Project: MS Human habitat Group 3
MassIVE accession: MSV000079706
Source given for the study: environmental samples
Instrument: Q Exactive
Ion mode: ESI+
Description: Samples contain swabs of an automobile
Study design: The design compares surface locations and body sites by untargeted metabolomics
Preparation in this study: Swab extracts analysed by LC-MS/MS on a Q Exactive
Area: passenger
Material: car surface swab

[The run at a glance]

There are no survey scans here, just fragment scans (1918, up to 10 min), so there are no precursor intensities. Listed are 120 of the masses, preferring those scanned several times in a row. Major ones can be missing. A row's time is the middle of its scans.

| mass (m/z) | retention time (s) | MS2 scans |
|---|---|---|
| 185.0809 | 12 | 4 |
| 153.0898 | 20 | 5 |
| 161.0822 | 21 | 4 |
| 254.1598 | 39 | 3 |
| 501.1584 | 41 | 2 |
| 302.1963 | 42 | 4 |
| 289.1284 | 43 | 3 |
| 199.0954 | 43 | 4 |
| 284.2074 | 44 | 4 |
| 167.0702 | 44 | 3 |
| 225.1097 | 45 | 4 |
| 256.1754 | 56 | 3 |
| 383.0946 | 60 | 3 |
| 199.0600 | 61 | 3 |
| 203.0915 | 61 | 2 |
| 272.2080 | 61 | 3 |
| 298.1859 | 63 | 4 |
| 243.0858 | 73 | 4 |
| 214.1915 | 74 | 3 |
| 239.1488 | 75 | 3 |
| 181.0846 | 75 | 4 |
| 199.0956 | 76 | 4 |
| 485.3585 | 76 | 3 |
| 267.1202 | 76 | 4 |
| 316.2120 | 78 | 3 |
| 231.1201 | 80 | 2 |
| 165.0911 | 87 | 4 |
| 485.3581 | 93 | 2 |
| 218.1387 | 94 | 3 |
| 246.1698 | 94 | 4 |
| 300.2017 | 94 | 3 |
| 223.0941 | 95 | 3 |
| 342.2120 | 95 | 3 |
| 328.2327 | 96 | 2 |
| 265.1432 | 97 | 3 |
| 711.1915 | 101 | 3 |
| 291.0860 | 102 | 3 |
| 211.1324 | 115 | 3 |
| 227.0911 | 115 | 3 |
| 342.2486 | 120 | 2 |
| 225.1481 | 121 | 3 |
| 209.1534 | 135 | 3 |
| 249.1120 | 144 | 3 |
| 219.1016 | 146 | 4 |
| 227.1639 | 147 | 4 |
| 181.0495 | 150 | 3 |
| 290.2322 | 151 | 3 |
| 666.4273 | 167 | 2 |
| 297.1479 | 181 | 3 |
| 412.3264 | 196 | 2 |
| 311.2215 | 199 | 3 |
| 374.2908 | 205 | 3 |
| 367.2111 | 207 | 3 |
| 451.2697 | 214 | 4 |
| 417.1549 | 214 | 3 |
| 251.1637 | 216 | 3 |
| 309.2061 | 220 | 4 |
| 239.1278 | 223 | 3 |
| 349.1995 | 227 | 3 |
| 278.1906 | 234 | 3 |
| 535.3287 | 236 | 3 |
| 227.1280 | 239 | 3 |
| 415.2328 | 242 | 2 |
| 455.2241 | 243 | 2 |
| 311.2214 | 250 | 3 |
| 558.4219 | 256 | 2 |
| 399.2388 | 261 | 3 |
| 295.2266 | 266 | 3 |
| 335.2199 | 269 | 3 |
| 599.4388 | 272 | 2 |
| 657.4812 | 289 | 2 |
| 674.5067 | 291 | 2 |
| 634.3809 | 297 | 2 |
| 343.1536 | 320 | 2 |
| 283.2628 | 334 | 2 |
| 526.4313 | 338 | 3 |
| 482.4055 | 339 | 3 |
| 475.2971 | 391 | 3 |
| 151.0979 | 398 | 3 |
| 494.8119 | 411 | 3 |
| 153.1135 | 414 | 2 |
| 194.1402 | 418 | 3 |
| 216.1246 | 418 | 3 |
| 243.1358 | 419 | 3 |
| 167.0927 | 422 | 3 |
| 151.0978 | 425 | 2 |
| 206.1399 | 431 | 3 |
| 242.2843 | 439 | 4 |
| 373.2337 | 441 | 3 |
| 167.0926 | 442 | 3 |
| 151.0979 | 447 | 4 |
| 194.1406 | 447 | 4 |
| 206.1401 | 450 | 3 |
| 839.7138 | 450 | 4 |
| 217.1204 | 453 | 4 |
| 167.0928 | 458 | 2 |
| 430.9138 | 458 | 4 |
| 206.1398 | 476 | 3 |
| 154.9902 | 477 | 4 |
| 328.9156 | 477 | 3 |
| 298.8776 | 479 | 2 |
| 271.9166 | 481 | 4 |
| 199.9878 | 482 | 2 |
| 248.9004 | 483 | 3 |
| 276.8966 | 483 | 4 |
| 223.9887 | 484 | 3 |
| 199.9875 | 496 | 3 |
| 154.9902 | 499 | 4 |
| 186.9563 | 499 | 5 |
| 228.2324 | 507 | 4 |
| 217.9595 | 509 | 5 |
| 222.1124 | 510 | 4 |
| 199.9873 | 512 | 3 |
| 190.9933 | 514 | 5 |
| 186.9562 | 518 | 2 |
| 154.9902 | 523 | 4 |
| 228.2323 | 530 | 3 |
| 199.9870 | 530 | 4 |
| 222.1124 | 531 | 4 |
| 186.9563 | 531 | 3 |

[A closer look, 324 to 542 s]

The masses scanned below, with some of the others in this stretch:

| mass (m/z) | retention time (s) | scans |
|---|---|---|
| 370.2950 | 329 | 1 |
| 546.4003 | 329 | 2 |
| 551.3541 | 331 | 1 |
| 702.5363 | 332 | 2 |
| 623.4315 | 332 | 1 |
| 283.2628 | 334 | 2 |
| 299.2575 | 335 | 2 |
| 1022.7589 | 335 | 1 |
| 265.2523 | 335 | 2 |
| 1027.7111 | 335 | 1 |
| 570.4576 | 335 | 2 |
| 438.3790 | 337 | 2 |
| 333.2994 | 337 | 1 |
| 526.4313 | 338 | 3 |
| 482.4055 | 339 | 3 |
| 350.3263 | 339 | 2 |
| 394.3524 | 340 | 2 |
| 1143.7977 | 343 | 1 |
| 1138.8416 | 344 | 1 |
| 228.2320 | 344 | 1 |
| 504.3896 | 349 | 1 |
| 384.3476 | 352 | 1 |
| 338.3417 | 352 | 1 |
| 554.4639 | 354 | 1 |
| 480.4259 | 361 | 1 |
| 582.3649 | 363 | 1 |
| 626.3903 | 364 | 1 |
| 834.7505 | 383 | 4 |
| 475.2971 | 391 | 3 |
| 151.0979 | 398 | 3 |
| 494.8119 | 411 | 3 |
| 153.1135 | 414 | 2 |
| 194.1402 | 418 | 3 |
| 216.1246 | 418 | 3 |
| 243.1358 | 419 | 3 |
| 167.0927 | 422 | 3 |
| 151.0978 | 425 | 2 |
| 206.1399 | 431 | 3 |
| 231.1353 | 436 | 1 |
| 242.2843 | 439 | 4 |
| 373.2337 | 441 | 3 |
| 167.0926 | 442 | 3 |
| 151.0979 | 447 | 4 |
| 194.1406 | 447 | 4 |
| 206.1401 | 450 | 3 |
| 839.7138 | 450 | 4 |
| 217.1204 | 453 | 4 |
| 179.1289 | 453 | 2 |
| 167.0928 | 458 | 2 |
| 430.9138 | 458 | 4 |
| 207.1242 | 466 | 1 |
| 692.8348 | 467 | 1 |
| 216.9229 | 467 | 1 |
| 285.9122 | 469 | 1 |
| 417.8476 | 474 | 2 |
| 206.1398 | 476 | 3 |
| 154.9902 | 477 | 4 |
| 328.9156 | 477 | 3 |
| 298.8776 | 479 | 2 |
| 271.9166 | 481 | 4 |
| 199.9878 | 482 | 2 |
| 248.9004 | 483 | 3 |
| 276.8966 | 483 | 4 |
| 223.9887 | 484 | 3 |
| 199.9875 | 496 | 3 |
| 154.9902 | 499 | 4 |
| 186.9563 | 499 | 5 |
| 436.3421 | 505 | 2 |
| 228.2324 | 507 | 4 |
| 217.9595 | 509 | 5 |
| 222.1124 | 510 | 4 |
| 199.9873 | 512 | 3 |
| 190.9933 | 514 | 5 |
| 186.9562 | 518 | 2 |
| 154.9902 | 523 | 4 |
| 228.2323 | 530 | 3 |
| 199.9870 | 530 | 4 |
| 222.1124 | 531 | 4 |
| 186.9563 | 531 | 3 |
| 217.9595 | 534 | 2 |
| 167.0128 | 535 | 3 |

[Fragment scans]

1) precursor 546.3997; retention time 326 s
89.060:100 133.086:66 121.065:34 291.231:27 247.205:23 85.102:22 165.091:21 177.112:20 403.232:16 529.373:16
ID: [M+NH4]+ of C29H52O8; a weak lead is CCCCCCCCCc1ccc(OCCOCCOCCOCCOCCOCCOCCO)cc1 or something close to it. Likely class: Benzene and substituted derivatives.
Annotated peaks: 529.373 = C29H53O8+ (loss of NH3) | 403.232 = C20H35O8+ (loss of C9H21N) | 291.231 = C19H31O2+ | 247.205 = C17H27O+ | 165.091 = C10H13O2+ | 121.065 = C8H9O+ | 85.102 = C6H13+
Chance of each structure for C29H52O8 [M+NH4]+: CCCCCCCCCc1ccc(OCCOCCOCCOCCOCCOCCOCCO)cc1, p=0.22 | CCCCCCC(C)(C)c1ccc(OCCOCCOCCOCCOCCOCCOCCO)cc1, p=0.18 | something else, p=0.60

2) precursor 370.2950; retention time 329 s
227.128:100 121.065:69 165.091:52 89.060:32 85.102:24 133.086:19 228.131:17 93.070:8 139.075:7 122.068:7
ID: Likely formula C21H36O4 ([M+NH4]+, ion C21H40NO4+).
Annotated peaks: 227.128 = C12H19O4+ (loss of C9H21N) | 165.091 = C10H13O2+ | 139.075 = C8H11O2+ | 121.065 = C8H9O+ | 93.070 = C7H9+ | 85.102 = C6H13+
Chance of each structure for C21H36O4 [M+NH4]+: CCCCCCC(C)(C)c1ccc(OCCOCCOCCO)cc1, p=0.29 | something else, p=0.71

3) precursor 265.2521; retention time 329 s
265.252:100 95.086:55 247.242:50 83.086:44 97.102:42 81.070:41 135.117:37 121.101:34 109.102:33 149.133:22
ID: Ion formula C18H33O+; adduct and structure open. Likely class: Fatty Acyls.
Annotated peaks: 265.252 = C18H33O+ precursor | 247.242 = C18H31+ (loss of H2O) | 149.133 = C11H17+ (loss of C7H16O) | 135.117 = C10H15+ (loss of C8H18O) | 121.101 = C9H13+ (loss of C9H20O) | 109.102 = C8H13+ (loss of C10H20O) | 97.102 = C7H13+ (loss of C11H20O) | 95.086 = C7H11+ (loss of C11H22O) | 83.086 = C6H11+ (loss of C12H22O) | 81.070 = C6H9+ (loss of C12H24O)

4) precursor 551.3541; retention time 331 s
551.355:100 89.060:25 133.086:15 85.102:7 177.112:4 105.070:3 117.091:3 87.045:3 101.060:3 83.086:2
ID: Comes out with scan 1, and the two masses fit one molecule, C29H52O8, as [M+NH4]+ there and [M+Na]+ here. The ion is then C29H52NaO8+.
Annotated peaks: 551.355 = C29H52NaO8+ precursor | 117.091 = C6H13O2+ | 105.070 = C8H9+ | 101.060 = C5H9O2+ | 87.045 = C4H7O2+ | 85.102 = C6H13+ | 83.086 = C6H11+
Chance of each structure for C29H52O8 [M+Na]+: CCCCCCC(C)(C)c1ccc(OCCOCCOCCOCCOCCOCCOCCO)cc1, p=0.36 | CCCCCCCCCc1ccc(OCCOCCOCCOCCOCCOCCOCCO)cc1, p=0.05 | something else, p=0.59

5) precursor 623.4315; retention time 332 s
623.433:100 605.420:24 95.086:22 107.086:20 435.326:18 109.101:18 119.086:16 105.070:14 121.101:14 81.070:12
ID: Ion formula C39H59O6+; adduct and structure open.
Annotated peaks: 623.433 = C39H59O6+ precursor | 605.420 = C39H57O5+ (loss of H2O) | 435.326 = C30H43O2+ (loss of C9H16O4) | 121.101 = C9H13+ | 119.086 = C9H11+ | 109.101 = C8H13+ | 107.086 = C8H11+ | 105.070 = C8H9+ | 95.086 = C7H11+ | 81.070 = C6H9+

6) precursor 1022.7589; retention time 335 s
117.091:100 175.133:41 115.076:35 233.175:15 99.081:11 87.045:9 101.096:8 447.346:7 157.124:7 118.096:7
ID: Tentatively CC(O)COC(C)COC(C)COC(C)COC(C)COC(C)COC(C)COC(C)COC(C)COC(C)COC(C)COC(C)COC(C)COC(C)COC(C)COC(C)COC(C)CO (C51H104O18, [M+NH4]+).
Annotated peaks: 233.175 = C12H25O4+ | 175.133 = C9H19O3+ | 117.091 = C6H13O2+ | 115.076 = C6H11O2+ | 101.096 = C6H13O+ | 99.081 = C6H11O+ | 87.045 = C4H7O2+
Chance of each structure for C51H104O18 [M+NH4]+: CC(O)COC(C)COC(C)COC(C)COC(C)COC(C)COC(C)COC(C)COC(C)COC(C)COC(C)COC(C)COC(C)COC(C)COC(C)COC(C)COC(C)CO, p=0.60 | something else, p=0.40

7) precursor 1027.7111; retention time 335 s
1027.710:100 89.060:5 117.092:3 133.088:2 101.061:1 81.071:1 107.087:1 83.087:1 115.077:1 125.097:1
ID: Appears at about the same time as scan 6, and together they fit one molecule, C51H104O18, as [M+NH4]+ there and [M+Na]+ here. The ion is then C51H104NaO18+.

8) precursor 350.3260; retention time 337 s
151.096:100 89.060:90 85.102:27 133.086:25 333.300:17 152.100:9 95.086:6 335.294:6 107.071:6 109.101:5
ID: [M+NH4]+ of C19H40O4; a weak lead is 2-[2-(2-tridecoxyethoxy)ethoxy]ethanol, CCCCCCCCCCCCCOCCOCCOCCO or something close to it.
Annotated peaks: 333.300 = C19H41O4+ (loss of NH3) | 151.096 = C6H15O4+ (loss of C13H29N) | 109.101 = C8H13+ | 107.071 = C4H11O3+ | 95.086 = C7H11+ | 85.102 = C6H13+

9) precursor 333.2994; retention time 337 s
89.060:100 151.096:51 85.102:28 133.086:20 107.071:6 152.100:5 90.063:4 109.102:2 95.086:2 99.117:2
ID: Elutes with scan 8, and together they fit one molecule, C19H40O4, as [M+NH4]+ there and [M+H]+ here. That would make the ion C19H41O4+.
Annotated peaks: 151.096 = C6H15O4+ (loss of C13H26) | 107.071 = C4H11O3+ | 85.102 = C6H13+

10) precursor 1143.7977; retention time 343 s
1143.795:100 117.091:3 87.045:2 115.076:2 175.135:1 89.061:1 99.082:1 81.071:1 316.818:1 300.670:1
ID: Best ion formula, uncertain: C57H116NaO20+. Another ion of the same compound would help confirm this.

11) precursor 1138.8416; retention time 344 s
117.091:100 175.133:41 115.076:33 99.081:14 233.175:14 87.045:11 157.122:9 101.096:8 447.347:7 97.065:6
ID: Tentatively CC(O)COC(C)COC(C)COC(C)COC(C)COC(C)COC(C)COC(C)COC(C)COC(C)COC(C)COC(C)COC(C)COC(C)COC(C)COC(C)COC(C)COC(C)COC(C)CO (C57H116O20, [M+NH4]+).
Annotated peaks: 447.347 = C28H47O4+ | 233.175 = C12H25O4+ | 175.133 = C9H19O3+ | 157.122 = C9H17O2+ | 117.091 = C6H13O2+ | 115.076 = C6H11O2+ | 101.096 = C6H13O+ | 99.081 = C6H11O+ | 97.065 = C6H9O+ | 87.045 = C4H7O2+
Chance of each structure for C57H116O20 [M+NH4]+: CC(O)COC(C)COC(C)COC(C)COC(C)COC(C)COC(C)COC(C)COC(C)COC(C)COC(C)COC(C)COC(C)COC(C)COC(C)COC(C)COC(C)COC(C)COC(C)CO, p=0.62 | something else, p=0.38

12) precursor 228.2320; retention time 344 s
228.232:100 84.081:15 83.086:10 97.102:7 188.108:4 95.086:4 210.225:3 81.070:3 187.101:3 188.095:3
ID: Likely formula C14H29NO ([M+H]+, ion C14H30NO+).
Annotated peaks: 228.232 = C14H30NO+ precursor | 97.102 = C7H13+ (loss of C7H17NO) | 95.086 = C7H11+ | 84.081 = C5H10N+ (loss of C9H20O) | 83.086 = C6H11+ (loss of C8H19NO) | 81.070 = C6H9+
Chance of each structure for C14H29NO [M+H]+: N-tetradecylidenehydroxylamine, CCCCCCCCCCCCCC=NO, p=0.19 | something else, p=0.81

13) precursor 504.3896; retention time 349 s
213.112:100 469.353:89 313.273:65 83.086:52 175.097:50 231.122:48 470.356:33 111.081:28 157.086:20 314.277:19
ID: Likely formula C27H50O7 ([M+NH4]+, ion C27H54NO7+). Likely class: Glycerolipids.
Annotated peaks: 469.353 = C27H49O6+ (loss of H2O + NH3) | 313.273 = C19H37O3+ (loss of C8H17NO4) | 231.122 = C11H19O5+ | 213.112 = C11H17O4+ | 175.097 = C8H15O4+ | 157.086 = C8H13O3+ | 111.081 = C7H11O+ | 83.086 = C6H11+

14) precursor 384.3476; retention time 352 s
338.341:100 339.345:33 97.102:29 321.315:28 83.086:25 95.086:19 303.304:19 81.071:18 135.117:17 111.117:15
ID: Likely formula C23H45NO3 ([M+H]+, ion C23H46NO3+).
Annotated peaks: 338.341 = C22H44NO+ (loss of CH2O2) | 321.315 = C22H41O+ (loss of CH5NO2) | 303.304 = C22H39+ | 135.117 = C10H15+ | 111.117 = C8H15+ | 97.102 = C7H13+ | 95.086 = C7H11+ | 83.086 = C6H11+ | 81.071 = C6H9+
Chance of each structure for C23H45NO3 [M+H]+: 23-amino-23-oxotricosanoic acid, NC(=O)CCCCCCCCCCCCCCCCCCCCCC(=O)O, p=0.09 | 2-amino-8-oxotricosanoic acid, CCCCCCCCCCCCCCCC(=O)CCCCCC(N)C(=O)O, p=0.05 | something else, p=0.86

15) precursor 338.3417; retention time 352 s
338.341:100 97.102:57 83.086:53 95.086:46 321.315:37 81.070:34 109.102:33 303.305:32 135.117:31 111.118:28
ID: Ion formula C22H44NO+; adduct and structure open. Likely class: Fatty Acyls.
Annotated peaks: 338.341 = C22H44NO+ precursor | 321.315 = C22H41O+ (loss of NH3) | 303.305 = C22H39+ (loss of H2O + NH3) | 135.117 = C10H15+ | 109.102 = C8H13+ | 97.102 = C7H13+ | 95.086 = C7H11+ | 83.086 = C6H11+ | 81.070 = C6H9+

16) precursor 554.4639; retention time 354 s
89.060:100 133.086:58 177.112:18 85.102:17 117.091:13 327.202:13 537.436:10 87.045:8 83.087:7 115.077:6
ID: Likely formula C29H60O8 ([M+NH4]+, ion C29H64NO8+). Likely class: Organooxygen compounds.
Annotated peaks: 537.436 = C29H61O8+ (loss of NH3) | 327.202 = C14H31O8+ | 117.091 = C6H13O2+ | 87.045 = C4H7O2+ | 85.102 = C6H13+
Chance of each structure for C29H60O8 [M+NH4]+: CCCCCCCCCCCCCCCOCCOCCOCCOCCOCCOCCOCCO, p=0.48 | something else, p=0.52

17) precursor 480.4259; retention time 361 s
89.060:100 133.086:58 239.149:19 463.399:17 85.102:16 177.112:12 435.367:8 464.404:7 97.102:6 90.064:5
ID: Likely formula C26H54O6 ([M+NH4]+, ion C26H58NO6+). Likely class: Organooxygen compounds.
Annotated peaks: 463.399 = C26H55O6+ (loss of NH3) | 435.367 = C24H51O6+ (loss of C2H7N) | 239.149 = C10H23O6+ | 97.102 = C7H13+ | 85.102 = C6H13+
Chance of each structure for C26H54O6 [M+NH4]+: 2-[2-[2-[2-(2-hexadecoxyethoxy)ethoxy]ethoxy]ethoxy]ethanol, CCCCCCCCCCCCCCCCOCCOCCOCCOCCOCCO, p=0.48 | something else, p=0.52

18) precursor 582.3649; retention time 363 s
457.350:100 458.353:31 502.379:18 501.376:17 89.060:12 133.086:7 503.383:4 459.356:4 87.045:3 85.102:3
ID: By mass alone: 89.060 C4H9O2+.

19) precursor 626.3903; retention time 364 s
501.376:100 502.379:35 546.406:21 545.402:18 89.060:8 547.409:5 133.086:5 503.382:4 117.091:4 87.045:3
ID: By mass alone: 89.060 C4H9O2+.

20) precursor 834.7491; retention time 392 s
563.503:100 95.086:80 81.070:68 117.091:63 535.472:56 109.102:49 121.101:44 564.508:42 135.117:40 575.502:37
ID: Best ion formula, uncertain: C52H100NO6+.
Annotated peaks: 563.503 = C36H67O4+ | 535.472 = C34H63O4+ | 135.117 = C10H15+ | 121.101 = C9H13+ | 117.091 = C6H13O2+ | 109.102 = C8H13+ | 95.086 = C7H11+ | 81.070 = C6H9+

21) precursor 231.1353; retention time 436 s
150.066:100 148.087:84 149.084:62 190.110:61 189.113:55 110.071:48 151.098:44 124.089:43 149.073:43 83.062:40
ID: Ion formula C11H15N6+; adduct and structure open. Another ion of the same compound would help confirm this.

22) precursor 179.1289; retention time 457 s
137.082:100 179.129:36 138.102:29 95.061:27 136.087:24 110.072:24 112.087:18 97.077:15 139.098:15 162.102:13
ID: Ion formula C9H15N4+; adduct and structure open.
Annotated peaks: 179.129 = C9H15N4+ precursor | 162.102 = C9H12N3+ (loss of NH3) | 139.098 = C6H11N4+ (loss of C3H4) | 138.102 = C7H12N3+ (loss of C2H3N) | 137.082 = C6H9N4+ (loss of C3H6) | 136.087 = C7H10N3+ (loss of C2H5N) | 112.087 = C5H10N3+ (loss of C4H5N) | 110.072 = C5H8N3+ (loss of C4H7N) | 97.077 = C5H9N2+ (loss of C4H6N2) | 95.061 = C5H7N2+ (loss of C4H8N2)

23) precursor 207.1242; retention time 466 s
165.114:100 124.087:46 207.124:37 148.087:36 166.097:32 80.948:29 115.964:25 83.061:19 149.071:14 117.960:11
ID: Ion formula C10H15N4O+; adduct and structure open.
Annotated peaks: 207.124 = C10H15N4O+ precursor | 166.097 = C8H12N3O+ (loss of C2H3N) | 165.114 = C8H13N4+ (loss of C2H2O) | 149.071 = C8H9N2O+ (loss of C2H6N2) | 148.087 = C8H10N3+ (loss of C2H5NO) | 124.087 = C6H10N3+ (loss of C4H5NO) | 83.061 = C4H7N2+ (loss of C6H8N2O)

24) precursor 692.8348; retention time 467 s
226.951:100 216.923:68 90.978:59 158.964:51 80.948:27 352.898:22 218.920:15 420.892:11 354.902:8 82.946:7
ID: Likely inorganic or metal-containing ion.

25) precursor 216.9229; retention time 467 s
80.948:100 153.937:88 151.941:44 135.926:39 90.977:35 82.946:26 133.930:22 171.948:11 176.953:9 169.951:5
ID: Likely inorganic or metal-containing ion.

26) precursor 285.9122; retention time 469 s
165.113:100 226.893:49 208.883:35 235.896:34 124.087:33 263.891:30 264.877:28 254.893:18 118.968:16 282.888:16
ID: Likely inorganic or metal-containing ion.

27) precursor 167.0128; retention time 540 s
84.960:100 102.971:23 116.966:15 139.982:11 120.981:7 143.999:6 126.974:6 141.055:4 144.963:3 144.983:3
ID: Likely inorganic or metal-containing ion.

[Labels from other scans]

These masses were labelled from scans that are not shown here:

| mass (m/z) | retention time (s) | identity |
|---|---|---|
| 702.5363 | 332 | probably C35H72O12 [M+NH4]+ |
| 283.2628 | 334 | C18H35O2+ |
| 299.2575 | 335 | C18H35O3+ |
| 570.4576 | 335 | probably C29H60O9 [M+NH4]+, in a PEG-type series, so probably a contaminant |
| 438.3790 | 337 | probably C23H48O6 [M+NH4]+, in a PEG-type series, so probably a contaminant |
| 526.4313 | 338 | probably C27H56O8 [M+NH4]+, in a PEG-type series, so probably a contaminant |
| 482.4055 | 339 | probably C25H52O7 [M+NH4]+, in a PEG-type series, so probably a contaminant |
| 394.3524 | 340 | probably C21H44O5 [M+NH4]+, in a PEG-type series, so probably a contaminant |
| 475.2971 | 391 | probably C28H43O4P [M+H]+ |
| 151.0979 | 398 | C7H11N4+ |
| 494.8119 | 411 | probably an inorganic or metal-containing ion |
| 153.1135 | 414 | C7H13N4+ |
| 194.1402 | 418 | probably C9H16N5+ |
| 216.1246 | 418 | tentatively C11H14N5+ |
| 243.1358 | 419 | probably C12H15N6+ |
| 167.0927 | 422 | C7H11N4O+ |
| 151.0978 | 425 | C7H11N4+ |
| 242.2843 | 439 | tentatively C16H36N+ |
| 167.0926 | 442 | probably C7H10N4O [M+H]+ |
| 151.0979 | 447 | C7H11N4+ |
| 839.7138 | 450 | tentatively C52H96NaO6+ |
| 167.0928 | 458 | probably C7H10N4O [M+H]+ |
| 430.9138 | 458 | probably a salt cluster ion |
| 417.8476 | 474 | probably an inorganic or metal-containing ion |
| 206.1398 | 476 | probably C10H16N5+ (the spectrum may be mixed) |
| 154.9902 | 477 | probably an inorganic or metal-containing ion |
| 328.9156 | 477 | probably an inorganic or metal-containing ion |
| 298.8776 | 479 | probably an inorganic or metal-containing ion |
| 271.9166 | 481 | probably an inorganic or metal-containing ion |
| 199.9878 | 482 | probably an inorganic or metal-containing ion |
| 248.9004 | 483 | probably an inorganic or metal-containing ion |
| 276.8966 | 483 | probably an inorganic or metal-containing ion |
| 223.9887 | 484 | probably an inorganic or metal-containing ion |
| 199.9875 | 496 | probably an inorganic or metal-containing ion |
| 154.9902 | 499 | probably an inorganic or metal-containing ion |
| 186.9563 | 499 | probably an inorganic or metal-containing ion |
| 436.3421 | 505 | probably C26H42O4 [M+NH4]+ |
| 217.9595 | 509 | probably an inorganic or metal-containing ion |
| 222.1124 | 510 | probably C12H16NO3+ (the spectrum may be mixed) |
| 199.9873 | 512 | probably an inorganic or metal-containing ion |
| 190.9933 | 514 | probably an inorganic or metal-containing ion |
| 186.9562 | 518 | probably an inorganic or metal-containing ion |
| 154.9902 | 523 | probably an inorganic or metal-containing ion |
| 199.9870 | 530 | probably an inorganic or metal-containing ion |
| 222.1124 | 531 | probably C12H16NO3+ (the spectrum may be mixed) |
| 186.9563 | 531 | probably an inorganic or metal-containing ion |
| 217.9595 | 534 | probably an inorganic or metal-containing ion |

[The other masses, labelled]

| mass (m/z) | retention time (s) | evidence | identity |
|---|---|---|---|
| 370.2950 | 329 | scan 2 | probably C21H36O4 [M+NH4]+, in a PEG-type series, so probably a contaminant |
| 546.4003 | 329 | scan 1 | tentatively CCCCCCCCCc1ccc(OCCOCCOCCOCCOCCOCCOCCO)cc1 or an isomer, C29H52O8 [M+NH4]+, usually a lab contaminant |
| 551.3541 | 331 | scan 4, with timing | probably [M+Na]+ of the molecule that gives 546.4003 (tentatively CCCCCCCCCc1ccc(OCCOCCOCCOCCOCCOCCOCCO)cc1 or an isomer), usually a lab contaminant |
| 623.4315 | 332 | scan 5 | C39H59O6+ |
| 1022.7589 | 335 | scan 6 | tentatively CC(O)COC(C)COC(C)COC(C)COC(C)COC(C)COC(C)COC(C)COC(C)COC(C)COC(C)COC(C)COC(C)COC(C)COC(C)COC(C)COC(C)CO, C51H104O18 [M+NH4]+, usually a lab contaminant |
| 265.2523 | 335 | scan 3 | C18H33O+ |
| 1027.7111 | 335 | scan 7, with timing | probably [M+Na]+ of the molecule that gives 1022.7589 (C51H104O18), usually a lab contaminant |
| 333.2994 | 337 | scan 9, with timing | probably [M+H]+ of the molecule that gives 350.3263 (tentatively 2-[2-(2-tridecoxyethoxy)ethoxy]ethanol or an isomer), usually a lab contaminant |
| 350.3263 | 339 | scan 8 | tentatively 2-[2-(2-tridecoxyethoxy)ethoxy]ethanol or an isomer, C19H40O4 [M+NH4]+, usually a lab contaminant |
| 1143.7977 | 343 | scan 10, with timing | probably [M+Na]+ of the molecule that gives 1138.8416 (C57H116O20), usually a lab contaminant |
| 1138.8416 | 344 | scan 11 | tentatively CC(O)COC(C)COC(C)COC(C)COC(C)COC(C)COC(C)COC(C)COC(C)COC(C)COC(C)COC(C)COC(C)COC(C)COC(C)COC(C)COC(C)COC(C)COC(C)CO, C57H116O20 [M+NH4]+, usually a lab contaminant |
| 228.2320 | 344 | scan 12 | probably C14H29NO [M+H]+ |
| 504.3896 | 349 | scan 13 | probably C27H50O7 [M+NH4]+ |
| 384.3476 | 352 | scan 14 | probably C23H45NO3 [M+H]+ |
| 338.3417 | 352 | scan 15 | C22H44NO+ |
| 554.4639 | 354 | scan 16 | probably C29H60O8 [M+NH4]+ |
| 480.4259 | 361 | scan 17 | probably C26H54O6 [M+NH4]+, in a PEG-type series, so probably a contaminant |
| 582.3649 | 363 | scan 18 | unassigned |
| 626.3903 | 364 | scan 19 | unassigned |
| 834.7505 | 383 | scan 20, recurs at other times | tentatively C52H100NO6+ (perhaps background, or a peak's tail) |
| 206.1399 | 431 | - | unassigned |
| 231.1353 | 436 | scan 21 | probably C11H15N6+ |
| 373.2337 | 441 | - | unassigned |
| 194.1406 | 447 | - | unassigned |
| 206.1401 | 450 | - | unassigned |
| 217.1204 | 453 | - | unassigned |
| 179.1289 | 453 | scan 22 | C9H15N4+ |
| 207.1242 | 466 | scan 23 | C10H15N4O+ |
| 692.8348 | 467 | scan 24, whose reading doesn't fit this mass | unassigned |
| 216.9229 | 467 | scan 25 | probably an inorganic or metal-containing ion |
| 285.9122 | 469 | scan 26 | probably an inorganic or metal-containing ion |
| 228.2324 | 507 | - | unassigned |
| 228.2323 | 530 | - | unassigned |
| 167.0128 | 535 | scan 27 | probably an inorganic or metal-containing ion |

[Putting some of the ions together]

- At 329 s, 2 masses probably come from one molecule, tentatively CCCCCCCCCc1ccc(OCCOCCOCCOCCOCCOCCOCCO)cc1 or an isomer (C29H52O8), usually a lab contaminant: 546.4003 [M+NH4]+ and 551.3541 [M+Na]+.
- At 335 s, 2 masses probably come from one molecule, tentatively CC(O)COC(C)COC(C)COC(C)COC(C)COC(C)COC(C)COC(C)COC(C)COC(C)COC(C)COC(C)COC(C)COC(C)COC(C)COC(C)COC(C)CO (C51H104O18), usually a lab contaminant: 1022.7589 [M+NH4]+ and 1027.7111 [M+Na]+.
- At 339 s, 2 masses probably come from one molecule, tentatively 2-[2-(2-tridecoxyethoxy)ethoxy]ethanol or an isomer (C19H40O4), usually a lab contaminant: 350.3263 [M+NH4]+ and 333.2994 [M+H]+.
- At 344 s, 2 masses probably come from one molecule, tentatively CC(O)COC(C)COC(C)COC(C)COC(C)COC(C)COC(C)COC(C)COC(C)COC(C)COC(C)COC(C)COC(C)COC(C)COC(C)COC(C)COC(C)COC(C)COC(C)CO (C57H116O20), usually a lab contaminant: 1138.8416 [M+NH4]+ and 1143.7977 [M+Na]+.